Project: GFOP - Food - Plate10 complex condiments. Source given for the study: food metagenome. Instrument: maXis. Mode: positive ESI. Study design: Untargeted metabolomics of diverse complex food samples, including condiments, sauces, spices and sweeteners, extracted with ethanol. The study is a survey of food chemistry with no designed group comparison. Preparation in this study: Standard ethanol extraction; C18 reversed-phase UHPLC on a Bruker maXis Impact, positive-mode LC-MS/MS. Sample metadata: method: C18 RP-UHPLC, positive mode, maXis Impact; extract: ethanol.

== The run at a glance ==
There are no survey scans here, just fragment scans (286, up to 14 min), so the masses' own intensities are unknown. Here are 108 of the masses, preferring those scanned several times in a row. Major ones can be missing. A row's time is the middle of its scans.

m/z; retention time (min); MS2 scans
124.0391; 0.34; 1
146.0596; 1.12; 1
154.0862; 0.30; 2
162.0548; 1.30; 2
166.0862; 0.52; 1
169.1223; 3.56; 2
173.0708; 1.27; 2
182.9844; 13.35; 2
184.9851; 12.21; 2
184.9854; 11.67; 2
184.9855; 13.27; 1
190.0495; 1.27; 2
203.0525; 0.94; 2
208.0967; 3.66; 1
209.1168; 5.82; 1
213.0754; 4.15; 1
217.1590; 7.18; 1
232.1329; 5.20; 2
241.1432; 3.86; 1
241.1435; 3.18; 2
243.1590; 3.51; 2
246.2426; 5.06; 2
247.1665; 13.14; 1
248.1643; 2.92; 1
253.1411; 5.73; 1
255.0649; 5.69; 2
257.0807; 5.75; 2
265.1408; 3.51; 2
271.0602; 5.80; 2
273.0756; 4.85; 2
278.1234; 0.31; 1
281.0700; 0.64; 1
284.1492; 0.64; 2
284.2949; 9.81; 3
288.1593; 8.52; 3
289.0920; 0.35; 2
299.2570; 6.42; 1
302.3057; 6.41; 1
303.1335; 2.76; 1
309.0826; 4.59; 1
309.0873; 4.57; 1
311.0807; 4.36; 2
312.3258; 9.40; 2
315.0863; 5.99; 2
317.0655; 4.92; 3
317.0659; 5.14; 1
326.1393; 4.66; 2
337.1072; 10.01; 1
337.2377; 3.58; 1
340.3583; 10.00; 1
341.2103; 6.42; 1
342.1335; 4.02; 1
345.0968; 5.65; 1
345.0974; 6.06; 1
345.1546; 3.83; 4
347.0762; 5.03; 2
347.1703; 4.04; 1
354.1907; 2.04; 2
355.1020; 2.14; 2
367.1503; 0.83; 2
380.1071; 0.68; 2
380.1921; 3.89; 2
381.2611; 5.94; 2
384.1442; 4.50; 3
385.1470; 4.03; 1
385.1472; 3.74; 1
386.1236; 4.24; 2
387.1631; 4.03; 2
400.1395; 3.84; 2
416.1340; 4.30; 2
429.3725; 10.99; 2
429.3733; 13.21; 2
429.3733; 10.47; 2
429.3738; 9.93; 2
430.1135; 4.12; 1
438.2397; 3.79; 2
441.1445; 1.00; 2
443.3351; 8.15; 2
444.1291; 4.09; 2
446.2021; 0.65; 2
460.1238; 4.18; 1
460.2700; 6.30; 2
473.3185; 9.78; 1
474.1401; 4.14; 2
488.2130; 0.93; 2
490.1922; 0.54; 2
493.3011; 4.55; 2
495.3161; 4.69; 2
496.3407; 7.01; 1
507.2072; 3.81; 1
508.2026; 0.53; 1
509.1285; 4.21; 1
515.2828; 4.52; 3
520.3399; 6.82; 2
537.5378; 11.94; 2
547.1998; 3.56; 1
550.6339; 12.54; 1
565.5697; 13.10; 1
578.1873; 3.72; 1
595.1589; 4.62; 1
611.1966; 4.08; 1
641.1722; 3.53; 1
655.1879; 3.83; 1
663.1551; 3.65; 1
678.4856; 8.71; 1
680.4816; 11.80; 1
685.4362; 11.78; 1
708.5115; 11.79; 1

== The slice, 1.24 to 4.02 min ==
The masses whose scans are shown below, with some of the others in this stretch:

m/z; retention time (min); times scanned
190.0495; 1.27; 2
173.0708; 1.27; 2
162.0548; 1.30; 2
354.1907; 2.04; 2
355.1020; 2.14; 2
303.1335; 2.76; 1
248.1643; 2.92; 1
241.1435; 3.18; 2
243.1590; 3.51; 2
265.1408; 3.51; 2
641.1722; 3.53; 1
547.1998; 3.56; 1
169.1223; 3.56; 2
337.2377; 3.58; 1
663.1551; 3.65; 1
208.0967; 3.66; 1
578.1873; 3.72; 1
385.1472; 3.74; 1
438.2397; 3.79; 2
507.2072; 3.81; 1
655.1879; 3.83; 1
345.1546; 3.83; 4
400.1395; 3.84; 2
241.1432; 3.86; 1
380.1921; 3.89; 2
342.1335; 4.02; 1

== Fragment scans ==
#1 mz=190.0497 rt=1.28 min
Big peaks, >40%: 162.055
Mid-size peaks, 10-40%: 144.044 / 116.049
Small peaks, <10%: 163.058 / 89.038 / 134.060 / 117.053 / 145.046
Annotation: C10H7NO3, seen as [M+H]+. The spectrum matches Kynurenic acid, O=C(O)c1cc(=O)c2ccccc2[nH]1 (MSI level 2). Ambiguous: 1-oxo-1,2-dihydroisoquinoline-3-carboxylic acid (O=C(O)c1cc2ccccc2c(=O)[nH]1) fits too. Compound class: Organoheterocyclic compounds / Quinolines and derivatives.
Fragment ions: 162.055 = C9H8NO2+ loss of CO; 144.044 = C9H6NO+ loss of CH2O2; 134.060 = C8H8NO+ loss of C2O2; 116.049 = C8H6N+ loss of C2H2O3; 89.038 = C7H5+ loss of C3H3NO3

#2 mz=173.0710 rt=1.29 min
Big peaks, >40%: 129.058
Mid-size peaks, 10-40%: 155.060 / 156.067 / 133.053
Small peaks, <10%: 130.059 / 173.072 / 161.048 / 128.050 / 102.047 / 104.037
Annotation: Ion C10H9N2O+, likely [M+H]+ of C10H8N2O; structure open. (p = 0.98).
Fragment ions: 173.072 = C10H9N2O+ precursor; 156.067 = C10H8N2+•; 155.060 = C10H7N2+ loss of H2O; 133.053 = C8H7NO+•; 129.058 = C9H7N+•
Chance of each structure for C10H8N2O [M+H]+: 4-quinolylaldoxime, ON=Cc1ccnc2ccccc12 (0.09); N-(quinolin-6-ylmethylidene)hydroxylamine, ON=Cc1ccc2ncccc2c1 (0.06); none of these (0.85)

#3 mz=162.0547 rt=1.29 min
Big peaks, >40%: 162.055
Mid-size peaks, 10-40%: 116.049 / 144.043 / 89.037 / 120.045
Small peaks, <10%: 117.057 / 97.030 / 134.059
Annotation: Ion formula C9H8NO2+; adduct and structure open. Possibly formed in the source.

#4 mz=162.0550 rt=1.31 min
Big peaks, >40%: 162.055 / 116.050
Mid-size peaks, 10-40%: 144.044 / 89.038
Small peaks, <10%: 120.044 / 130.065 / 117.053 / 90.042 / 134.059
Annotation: Ion formula C9H8NO2+; adduct and structure open. Possibly formed in the source. (p = 1.00).
Fragment ions: 162.055 = C9H8NO2+ precursor; 144.044 = C9H6NO+ loss of H2O; 134.059 = C8H8NO+ loss of CO; 120.044 = C7H6NO+ loss of C2H2O; 116.050 = C8H6N+ loss of CH2O2; 89.038 = C7H5+ loss of C2H3NO2

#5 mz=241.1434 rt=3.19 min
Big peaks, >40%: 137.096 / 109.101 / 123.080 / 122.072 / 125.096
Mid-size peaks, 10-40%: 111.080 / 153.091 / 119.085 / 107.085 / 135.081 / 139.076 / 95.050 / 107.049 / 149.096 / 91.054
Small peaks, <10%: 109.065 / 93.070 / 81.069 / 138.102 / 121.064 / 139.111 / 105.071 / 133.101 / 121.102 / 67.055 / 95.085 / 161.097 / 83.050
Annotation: Ion C13H21O4+, likely [M+H]+ of C13H20O4; structure open. (p = 0.98).
Fragment ions: 153.091 = C9H13O2+ loss of C4H8O2; 149.096 = C10H13O+ loss of C3H8O3; 139.111 = C9H15O+ loss of C4H6O3; 139.076 = C8H11O2+ loss of C5H10O2; 137.096 = C9H13O+ loss of C4H8O3; 135.081 = C9H11O+ loss of C4H10O3; 133.101 = C10H13+ loss of C3H8O4; 125.096 = C8H13O+ loss of C5H8O3; 123.080 = C8H11O+ loss of C5H10O3; 122.072 = C8H10O+•; 121.102 = C9H13+ loss of C4H8O4; 121.064 = C8H9O+ loss of C5H12O3; 119.085 = C9H11+ loss of C4H10O4; 111.080 = C7H11O+ loss of C6H10O3; 109.101 = C8H13+ loss of C5H8O4; 109.065 = C7H9O+ loss of C6H12O3; 107.085 = C8H11+ loss of C5H10O4; 107.049 = C7H7O+ loss of C6H14O3; 105.071 = C8H9+ loss of C5H12O4; 95.085 = C7H11+ loss of C6H10O4; 95.050 = C6H7O+ loss of C7H14O3; 93.070 = C7H9+ loss of C6H12O4; 91.054 = C7H7+ loss of C6H14O4; 81.069 = C6H9+ loss of C7H12O4; 67.055 = C5H7+ loss of C8H14O4

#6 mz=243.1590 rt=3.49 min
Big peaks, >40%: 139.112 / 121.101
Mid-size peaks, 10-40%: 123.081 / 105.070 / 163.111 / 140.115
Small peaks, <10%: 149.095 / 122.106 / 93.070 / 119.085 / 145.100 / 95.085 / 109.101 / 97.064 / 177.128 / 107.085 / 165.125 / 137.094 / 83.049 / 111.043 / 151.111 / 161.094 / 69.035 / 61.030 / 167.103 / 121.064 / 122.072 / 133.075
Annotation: Ion C13H23O4+, likely [M+H]+ of C13H22O4; structure open. (p = 0.92).
Fragment ions: 163.111 = C11H15O+; 149.095 = C10H13O+; 145.100 = C11H13+; 139.112 = C9H15O+ loss of C4H8O3; 123.081 = C8H11O+ loss of C5H12O3; 121.101 = C9H13+ loss of C4H10O4; 119.085 = C9H11+; 109.101 = C8H13+ loss of C5H10O4; 107.085 = C8H11+ loss of C5H12O4; 105.070 = C8H9+; 97.064 = C6H9O+ loss of C7H14O3; 95.085 = C7H11+ loss of C6H12O4; 93.070 = C7H9+ loss of C6H14O4

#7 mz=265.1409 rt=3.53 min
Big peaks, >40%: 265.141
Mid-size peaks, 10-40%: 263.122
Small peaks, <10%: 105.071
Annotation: Elutes with scan 6, and the two masses fit one molecule, C13H22O4, as [M+H]+ there and [M+Na]+ here. So this ion is probably C13H22NaO4+.

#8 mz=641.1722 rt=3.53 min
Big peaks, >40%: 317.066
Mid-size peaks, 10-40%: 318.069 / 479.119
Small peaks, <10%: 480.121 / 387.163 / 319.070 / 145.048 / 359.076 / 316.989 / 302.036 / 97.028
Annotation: Ion formula C28H33O17+; adduct and structure open. (p = 1.00). Class: Flavonoids.
Fragment ions: 479.119 = C22H23O12+ loss of C6H10O5; 317.066 = C16H13O7+

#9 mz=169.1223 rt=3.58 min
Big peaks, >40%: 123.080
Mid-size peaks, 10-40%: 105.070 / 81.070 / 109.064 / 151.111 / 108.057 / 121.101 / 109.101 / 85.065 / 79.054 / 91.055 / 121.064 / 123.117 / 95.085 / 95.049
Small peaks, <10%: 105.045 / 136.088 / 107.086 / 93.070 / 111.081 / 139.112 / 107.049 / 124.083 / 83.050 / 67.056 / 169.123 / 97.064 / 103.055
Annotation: Ion formula C10H17O2+; adduct and structure open. (p = 1.00).
Fragment ions: 169.123 = C10H17O2+ precursor; 151.111 = C10H15O+ loss of H2O; 139.112 = C9H15O+ loss of CH2O; 123.117 = C9H15+ loss of CH2O2; 123.080 = C8H11O+ loss of C2H6O; 121.101 = C9H13+ loss of CH4O2; 121.064 = C8H9O+; 111.081 = C7H11O+ loss of C3H6O; 109.101 = C8H13+ loss of C2H4O2; 109.064 = C7H9O+ loss of C3H8O; 108.057 = C7H8O+•; 107.086 = C8H11+ loss of C2H6O2; 107.049 = C7H7O+; 105.070 = C8H9+; 95.085 = C7H11+ loss of C3H6O2; 95.049 = C6H7O+ loss of C4H10O; 93.070 = C7H9+ loss of C3H8O2; 85.065 = C5H9O+ loss of C5H8O; 81.070 = C6H9+ loss of C4H8O2; 79.054 = C6H7+ loss of C4H10O2

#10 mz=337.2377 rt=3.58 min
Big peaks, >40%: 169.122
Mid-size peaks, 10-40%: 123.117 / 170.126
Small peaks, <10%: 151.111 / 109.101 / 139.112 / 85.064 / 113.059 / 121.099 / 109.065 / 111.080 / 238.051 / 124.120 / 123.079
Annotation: Ion formula C20H33O4+; adduct and structure open. (p = 1.00).
Fragment ions: 169.122 = C10H17O2+ loss of C10H16O2; 151.111 = C10H15O+ loss of C10H18O3; 139.112 = C9H15O+ loss of C11H18O3; 123.117 = C9H15+; 109.101 = C8H13+; 85.064 = C5H9O+

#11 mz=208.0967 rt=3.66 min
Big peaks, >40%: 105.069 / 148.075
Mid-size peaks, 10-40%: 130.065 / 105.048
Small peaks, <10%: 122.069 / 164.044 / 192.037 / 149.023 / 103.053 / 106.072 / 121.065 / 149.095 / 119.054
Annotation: Ion C11H14NO3+, likely [M+H]+ of C11H13NO3; structure open. (p = 0.87).
Fragment ions: 149.095 = C10H13O+ loss of CHNO2; 149.023 = C8H5O3+ loss of C3H9N; 148.075 = C9H10NO+ loss of C2H4O2; 130.065 = C9H8N+ loss of C2H6O3; 121.065 = C8H9O+ loss of C3H5NO2; 105.069 = C8H9+ loss of C3H5NO3; 103.053 = C8H7+ loss of C3H7NO3
Chance of each structure for C11H13NO3 [M+H]+: methyl 2-oxo-2-(2-phenylethylamino)acetate, COC(=O)C(=O)NCCc1ccccc1 (0.22); 3-oxo-3-(2-phenylethylamino)propanoic acid, O=C(O)CC(=O)NCCc1ccccc1 (in silico) (0.14); none of these (0.64)

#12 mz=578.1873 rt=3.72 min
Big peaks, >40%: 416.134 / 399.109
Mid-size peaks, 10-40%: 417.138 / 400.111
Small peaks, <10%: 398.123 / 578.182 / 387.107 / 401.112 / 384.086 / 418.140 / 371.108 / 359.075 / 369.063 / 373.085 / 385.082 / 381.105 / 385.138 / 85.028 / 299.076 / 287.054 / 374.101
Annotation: Ion C27H32NO13+, likely [M+H]+ of C27H31NO13; structure open. (p = 0.70).
Fragment ions: 578.182 = C27H32NO13+ precursor; 416.134 = C21H22NO8+ loss of C6H10O5; 398.123 = C21H20NO7+ loss of C6H12O6; 387.107 = C20H19O8+ loss of C7H13NO5

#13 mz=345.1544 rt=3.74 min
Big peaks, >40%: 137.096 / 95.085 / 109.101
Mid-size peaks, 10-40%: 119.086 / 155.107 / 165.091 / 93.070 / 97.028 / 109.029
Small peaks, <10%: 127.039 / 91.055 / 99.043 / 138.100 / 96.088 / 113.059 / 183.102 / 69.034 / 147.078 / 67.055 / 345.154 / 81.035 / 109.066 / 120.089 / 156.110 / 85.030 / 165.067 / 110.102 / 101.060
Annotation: Ion C16H25O8+, likely [M+H]+ of C16H24O8; structure open. (p = 0.71).
Fragment ions: 345.154 = C16H25O8+ precursor; 165.091 = C10H13O2+ loss of C6H12O6; 155.107 = C9H15O2+ loss of C7H10O6; 137.096 = C9H13O+; 127.039 = C6H7O3+; 119.086 = C9H11+; 113.059 = C6H9O2+; 109.101 = C8H13+; 109.029 = C6H5O2+; 99.043 = C5H7O2+; 97.028 = C5H5O2+; 95.085 = C7H11+; 93.070 = C7H9+; 91.055 = C7H7+; 67.055 = C5H7+

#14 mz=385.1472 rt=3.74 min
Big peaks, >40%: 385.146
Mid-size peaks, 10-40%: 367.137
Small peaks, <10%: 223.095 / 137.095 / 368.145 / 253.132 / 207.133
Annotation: Neutral losses: H2O to 367.137, C6H10O5 to 223.095.

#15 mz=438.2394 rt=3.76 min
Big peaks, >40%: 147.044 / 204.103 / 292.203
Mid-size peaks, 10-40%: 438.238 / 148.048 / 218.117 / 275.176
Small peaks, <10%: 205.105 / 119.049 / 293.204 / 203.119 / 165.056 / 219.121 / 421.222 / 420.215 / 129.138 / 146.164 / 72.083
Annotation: Likely Dicoumaroyl Spermidine, O=C(C=Cc1ccc(O)cc1)NCCCCNCCCNC(=O)C=Cc1ccc(O)cc1 (C25H31N3O4, [M+H]+). (p = 0.78).
Fragment ions: 438.238 = C25H32N3O4+ precursor; 275.176 = C16H23N2O2+ loss of C9H9NO2; 218.117 = C13H16NO2+ (*CCCCNC(=O)C=Cc1ccc(O)cc1); 147.044 = C9H7O2+ coumaroyl acylium; 119.049 = C8H7O+ (*C=Cc1ccc(O)cc1)
Chance of each structure for C25H31N3O4 [M+H]+: Dicoumaroyl Spermidine, O=C(C=Cc1ccc(O)cc1)NCCCCNCCCNC(=O)C=Cc1ccc(O)cc1 (0.78); O=C1CC(c2ccc(O)cc2)NCCCN(C(=O)C=Cc2ccc(O)cc2)CCCCN1 (0.07); none of these (0.15)

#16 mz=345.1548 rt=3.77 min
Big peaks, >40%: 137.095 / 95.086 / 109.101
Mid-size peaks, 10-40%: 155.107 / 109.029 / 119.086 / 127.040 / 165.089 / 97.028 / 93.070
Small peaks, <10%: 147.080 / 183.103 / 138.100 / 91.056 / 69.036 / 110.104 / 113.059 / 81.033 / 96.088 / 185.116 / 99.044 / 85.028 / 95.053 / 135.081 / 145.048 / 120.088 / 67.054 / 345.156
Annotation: Ion C16H25O8+, likely [M+H]+ of C16H24O8; structure open. (p = 0.71).
Fragment ions: 345.156 = C16H25O8+ precursor; 155.107 = C9H15O2+ loss of C7H10O6; 147.080 = C10H11O+ loss of C6H14O7; 137.095 = C9H13O+; 127.040 = C6H7O3+; 119.086 = C9H11+; 113.059 = C6H9O2+; 109.101 = C8H13+; 109.029 = C6H5O2+; 99.044 = C5H7O2+; 97.028 = C5H5O2+; 95.086 = C7H11+; 93.070 = C7H9+; 81.033 = C5H5O+

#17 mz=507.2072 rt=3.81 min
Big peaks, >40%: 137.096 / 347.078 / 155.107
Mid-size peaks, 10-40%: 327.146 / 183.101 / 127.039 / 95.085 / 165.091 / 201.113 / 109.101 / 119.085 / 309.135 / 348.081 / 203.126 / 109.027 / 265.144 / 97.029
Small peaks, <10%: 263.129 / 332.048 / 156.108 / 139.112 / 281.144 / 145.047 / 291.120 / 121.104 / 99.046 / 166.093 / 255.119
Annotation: Best ion formula, uncertain: C22H35O13+. (p = 0.54).
Fragment ions: 265.144 = C15H21O4+; 183.101 = C10H15O3+; 165.091 = C10H13O2+; 155.107 = C9H15O2+; 139.112 = C9H15O+; 137.096 = C9H13O+; 127.039 = C6H7O3+; 119.085 = C9H11+; 109.101 = C8H13+; 109.027 = C6H5O2+; 97.029 = C5H5O2+; 95.085 = C7H11+

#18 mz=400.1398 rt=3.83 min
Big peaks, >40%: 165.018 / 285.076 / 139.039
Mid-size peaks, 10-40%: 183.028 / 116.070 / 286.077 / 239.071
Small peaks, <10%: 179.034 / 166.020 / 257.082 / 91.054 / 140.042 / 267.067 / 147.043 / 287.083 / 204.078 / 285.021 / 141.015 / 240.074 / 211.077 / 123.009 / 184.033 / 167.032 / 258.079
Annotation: Ion C21H22NO7+, likely [M+H]+ of C21H21NO7; structure open. (p = 0.88). Class: Flavonoids.
Fragment ions: 285.076 = C16H13O5+ loss of C5H9NO2; 239.071 = C15H11O3+ loss of C6H11NO4; 183.028 = C8H7O5+; 179.034 = C9H7O4+; 165.018 = C8H5O4+; 139.039 = C7H7O3+; 116.070 = C5H10NO2+; 91.054 = C7H7+

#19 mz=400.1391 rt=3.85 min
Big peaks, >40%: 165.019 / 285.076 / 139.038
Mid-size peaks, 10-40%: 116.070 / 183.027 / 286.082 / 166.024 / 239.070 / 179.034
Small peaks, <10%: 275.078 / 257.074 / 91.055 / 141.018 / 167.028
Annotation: Ion C21H22NO7+, likely [M+H]+ of C21H21NO7; structure open. (p = 0.88). Class: Flavonoids.
Fragment ions: 285.076 = C16H13O5+ loss of C5H9NO2; 239.070 = C15H11O3+ loss of C6H11NO4; 179.034 = C9H7O4+; 165.019 = C8H5O4+; 116.070 = C5H10NO2+; 91.055 = C7H7+

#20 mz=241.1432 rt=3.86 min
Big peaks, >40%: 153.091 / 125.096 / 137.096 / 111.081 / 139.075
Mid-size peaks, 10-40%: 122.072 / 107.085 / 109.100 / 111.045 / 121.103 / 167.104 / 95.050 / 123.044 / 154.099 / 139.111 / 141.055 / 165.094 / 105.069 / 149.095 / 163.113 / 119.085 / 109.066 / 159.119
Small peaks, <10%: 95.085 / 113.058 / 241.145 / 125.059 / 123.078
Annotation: Ion C13H21O4+, likely [M+H]+ of C13H20O4; structure open. (p = 0.94).
Fragment ions: 241.145 = C13H21O4+ precursor; 153.091 = C9H13O2+ loss of C4H8O2; 149.095 = C10H13O+ loss of C3H8O3; 141.055 = C7H9O3+ loss of C6H12O; 139.111 = C9H15O+ loss of C4H6O3; 139.075 = C8H11O2+ loss of C5H10O2; 137.096 = C9H13O+ loss of C4H8O3; 125.096 = C8H13O+ loss of C5H8O3; 125.059 = C7H9O2+ loss of C6H12O2; 123.044 = C7H7O2+ loss of C6H14O2; 122.072 = C8H10O+•; 119.085 = C9H11+ loss of C4H10O4; 111.081 = C7H11O+ loss of C6H10O3; 109.100 = C8H13+ loss of C5H8O4; 107.085 = C8H11+ loss of C5H10O4; 105.069 = C8H9+ loss of C5H12O4; 95.085 = C7H11+ loss of C6H10O4; 95.050 = C6H7O+ loss of C7H14O3

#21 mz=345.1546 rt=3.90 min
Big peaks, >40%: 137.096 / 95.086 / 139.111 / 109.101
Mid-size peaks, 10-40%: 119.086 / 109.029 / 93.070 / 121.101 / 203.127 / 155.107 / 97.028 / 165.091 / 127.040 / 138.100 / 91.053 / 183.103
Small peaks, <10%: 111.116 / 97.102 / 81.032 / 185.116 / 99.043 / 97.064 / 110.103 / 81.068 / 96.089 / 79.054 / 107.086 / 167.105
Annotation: Ion formula C16H25O8+; adduct and structure open. (p = 0.97).
Fragment ions: 203.127 = C10H19O4+ loss of C6H6O4; 185.116 = C10H17O3+ loss of C6H8O5; 165.091 = C10H13O2+ loss of C6H12O6; 155.107 = C9H15O2+ loss of C7H10O6; 139.111 = C9H15O+; 137.096 = C9H13O+; 121.101 = C9H13+; 119.086 = C9H11+; 111.116 = C8H15+; 109.101 = C8H13+; 109.029 = C6H5O2+; 107.086 = C8H11+; 99.043 = C5H7O2+; 97.102 = C7H13+; 97.064 = C6H9O+; 97.028 = C5H5O2+; 95.086 = C7H11+; 93.070 = C7H9+; 91.053 = C7H7+; 79.054 = C6H7+

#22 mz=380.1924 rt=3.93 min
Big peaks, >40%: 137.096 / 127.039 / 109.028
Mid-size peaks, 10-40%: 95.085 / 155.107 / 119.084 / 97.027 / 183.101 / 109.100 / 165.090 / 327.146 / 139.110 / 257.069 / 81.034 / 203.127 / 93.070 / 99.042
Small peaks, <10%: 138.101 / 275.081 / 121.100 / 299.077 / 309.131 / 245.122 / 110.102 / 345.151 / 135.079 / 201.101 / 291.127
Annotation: Ion C16H30NO9+, likely [M+NH4]+ of C16H26O9; structure open. (p = 0.98). Class: Saccharolipids.
Fragment ions: 203.127 = C10H19O4+ loss of C6H11NO5; 183.101 = C10H15O3+ loss of C6H15NO6; 165.090 = C10H13O2+; 155.107 = C9H15O2+; 137.096 = C9H13O+; 135.079 = C9H11O+; 127.039 = C6H7O3+; 119.084 = C9H11+; 109.100 = C8H13+; 109.028 = C6H5O2+; 95.085 = C7H11+; 93.070 = C7H9+

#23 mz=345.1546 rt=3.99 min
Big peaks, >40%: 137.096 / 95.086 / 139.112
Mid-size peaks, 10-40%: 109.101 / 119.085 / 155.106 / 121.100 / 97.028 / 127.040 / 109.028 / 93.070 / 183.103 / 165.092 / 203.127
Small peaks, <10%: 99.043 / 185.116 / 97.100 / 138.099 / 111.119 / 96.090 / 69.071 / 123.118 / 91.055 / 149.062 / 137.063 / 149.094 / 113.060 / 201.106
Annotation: Appears at about the same time as scan 22, and together they fit one molecule, C16H26O9, as [M+NH4]+ there and [M+H-H2O]+ here. The ion is then C16H25O8+.
Fragment ions: 203.127 = C10H19O4+ loss of C6H6O4; 185.116 = C10H17O3+ loss of C6H8O5; 155.106 = C9H15O2+ loss of C7H10O6; 139.112 = C9H15O+; 137.096 = C9H13O+; 121.100 = C9H13+; 119.085 = C9H11+; 113.060 = C6H9O2+; 109.101 = C8H13+; 109.028 = C6H5O2+; 99.043 = C5H7O2+; 97.100 = C7H13+; 97.028 = C5H5O2+; 95.086 = C7H11+; 93.070 = C7H9+; 69.071 = C5H9+

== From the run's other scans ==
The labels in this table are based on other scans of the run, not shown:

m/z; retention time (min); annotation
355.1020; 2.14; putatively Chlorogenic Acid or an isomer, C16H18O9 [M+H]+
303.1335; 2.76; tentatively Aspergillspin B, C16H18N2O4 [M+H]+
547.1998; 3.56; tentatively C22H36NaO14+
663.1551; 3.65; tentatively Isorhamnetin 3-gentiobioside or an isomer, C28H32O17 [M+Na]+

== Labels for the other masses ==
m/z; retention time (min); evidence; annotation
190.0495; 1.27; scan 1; putatively Kynurenic acid or an isomer, C10H7NO3 [M+H]+
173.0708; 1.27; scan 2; probably C10H8N2O [M+H]+
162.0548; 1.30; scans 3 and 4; probably C9H8NO2+
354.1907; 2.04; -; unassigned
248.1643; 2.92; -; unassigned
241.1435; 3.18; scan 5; probably C13H20O4 [M+H]+
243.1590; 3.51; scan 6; probably C13H22O4 [M+H]+
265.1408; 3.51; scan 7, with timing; probably [M+Na]+ of the molecule that gives 243.1590 (C13H22O4)
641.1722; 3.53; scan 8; C28H33O17+
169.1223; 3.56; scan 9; C10H17O2+
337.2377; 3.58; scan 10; C20H33O4+
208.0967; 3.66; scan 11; probably C11H13NO3 [M+H]+
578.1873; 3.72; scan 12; probably C27H31NO13 [M+H]+
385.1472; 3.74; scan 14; unassigned
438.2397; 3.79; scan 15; likely Dicoumaroyl Spermidine, C25H31N3O4 [M+H]+
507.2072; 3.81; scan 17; tentatively C22H35O13+
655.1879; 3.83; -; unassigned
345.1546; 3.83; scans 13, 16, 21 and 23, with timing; probably [M+H-H2O]+ of the molecule that gives 380.1921 (C16H26O9)
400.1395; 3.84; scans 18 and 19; probably C21H21NO7 [M+H]+
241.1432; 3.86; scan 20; probably C13H20O4 [M+H]+
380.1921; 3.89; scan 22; probably C16H26O9 [M+NH4]+
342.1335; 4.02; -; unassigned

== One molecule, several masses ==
- At 3.51 min, 2 masses probably come from one molecule, C13H22O4: 243.1590 [M+H]+ and 265.1408 [M+Na]+.
- At 3.89 min, 2 masses probably come from one molecule, C16H26O9: 380.1921 [M+NH4]+ and 345.1546 [M+H-H2O]+.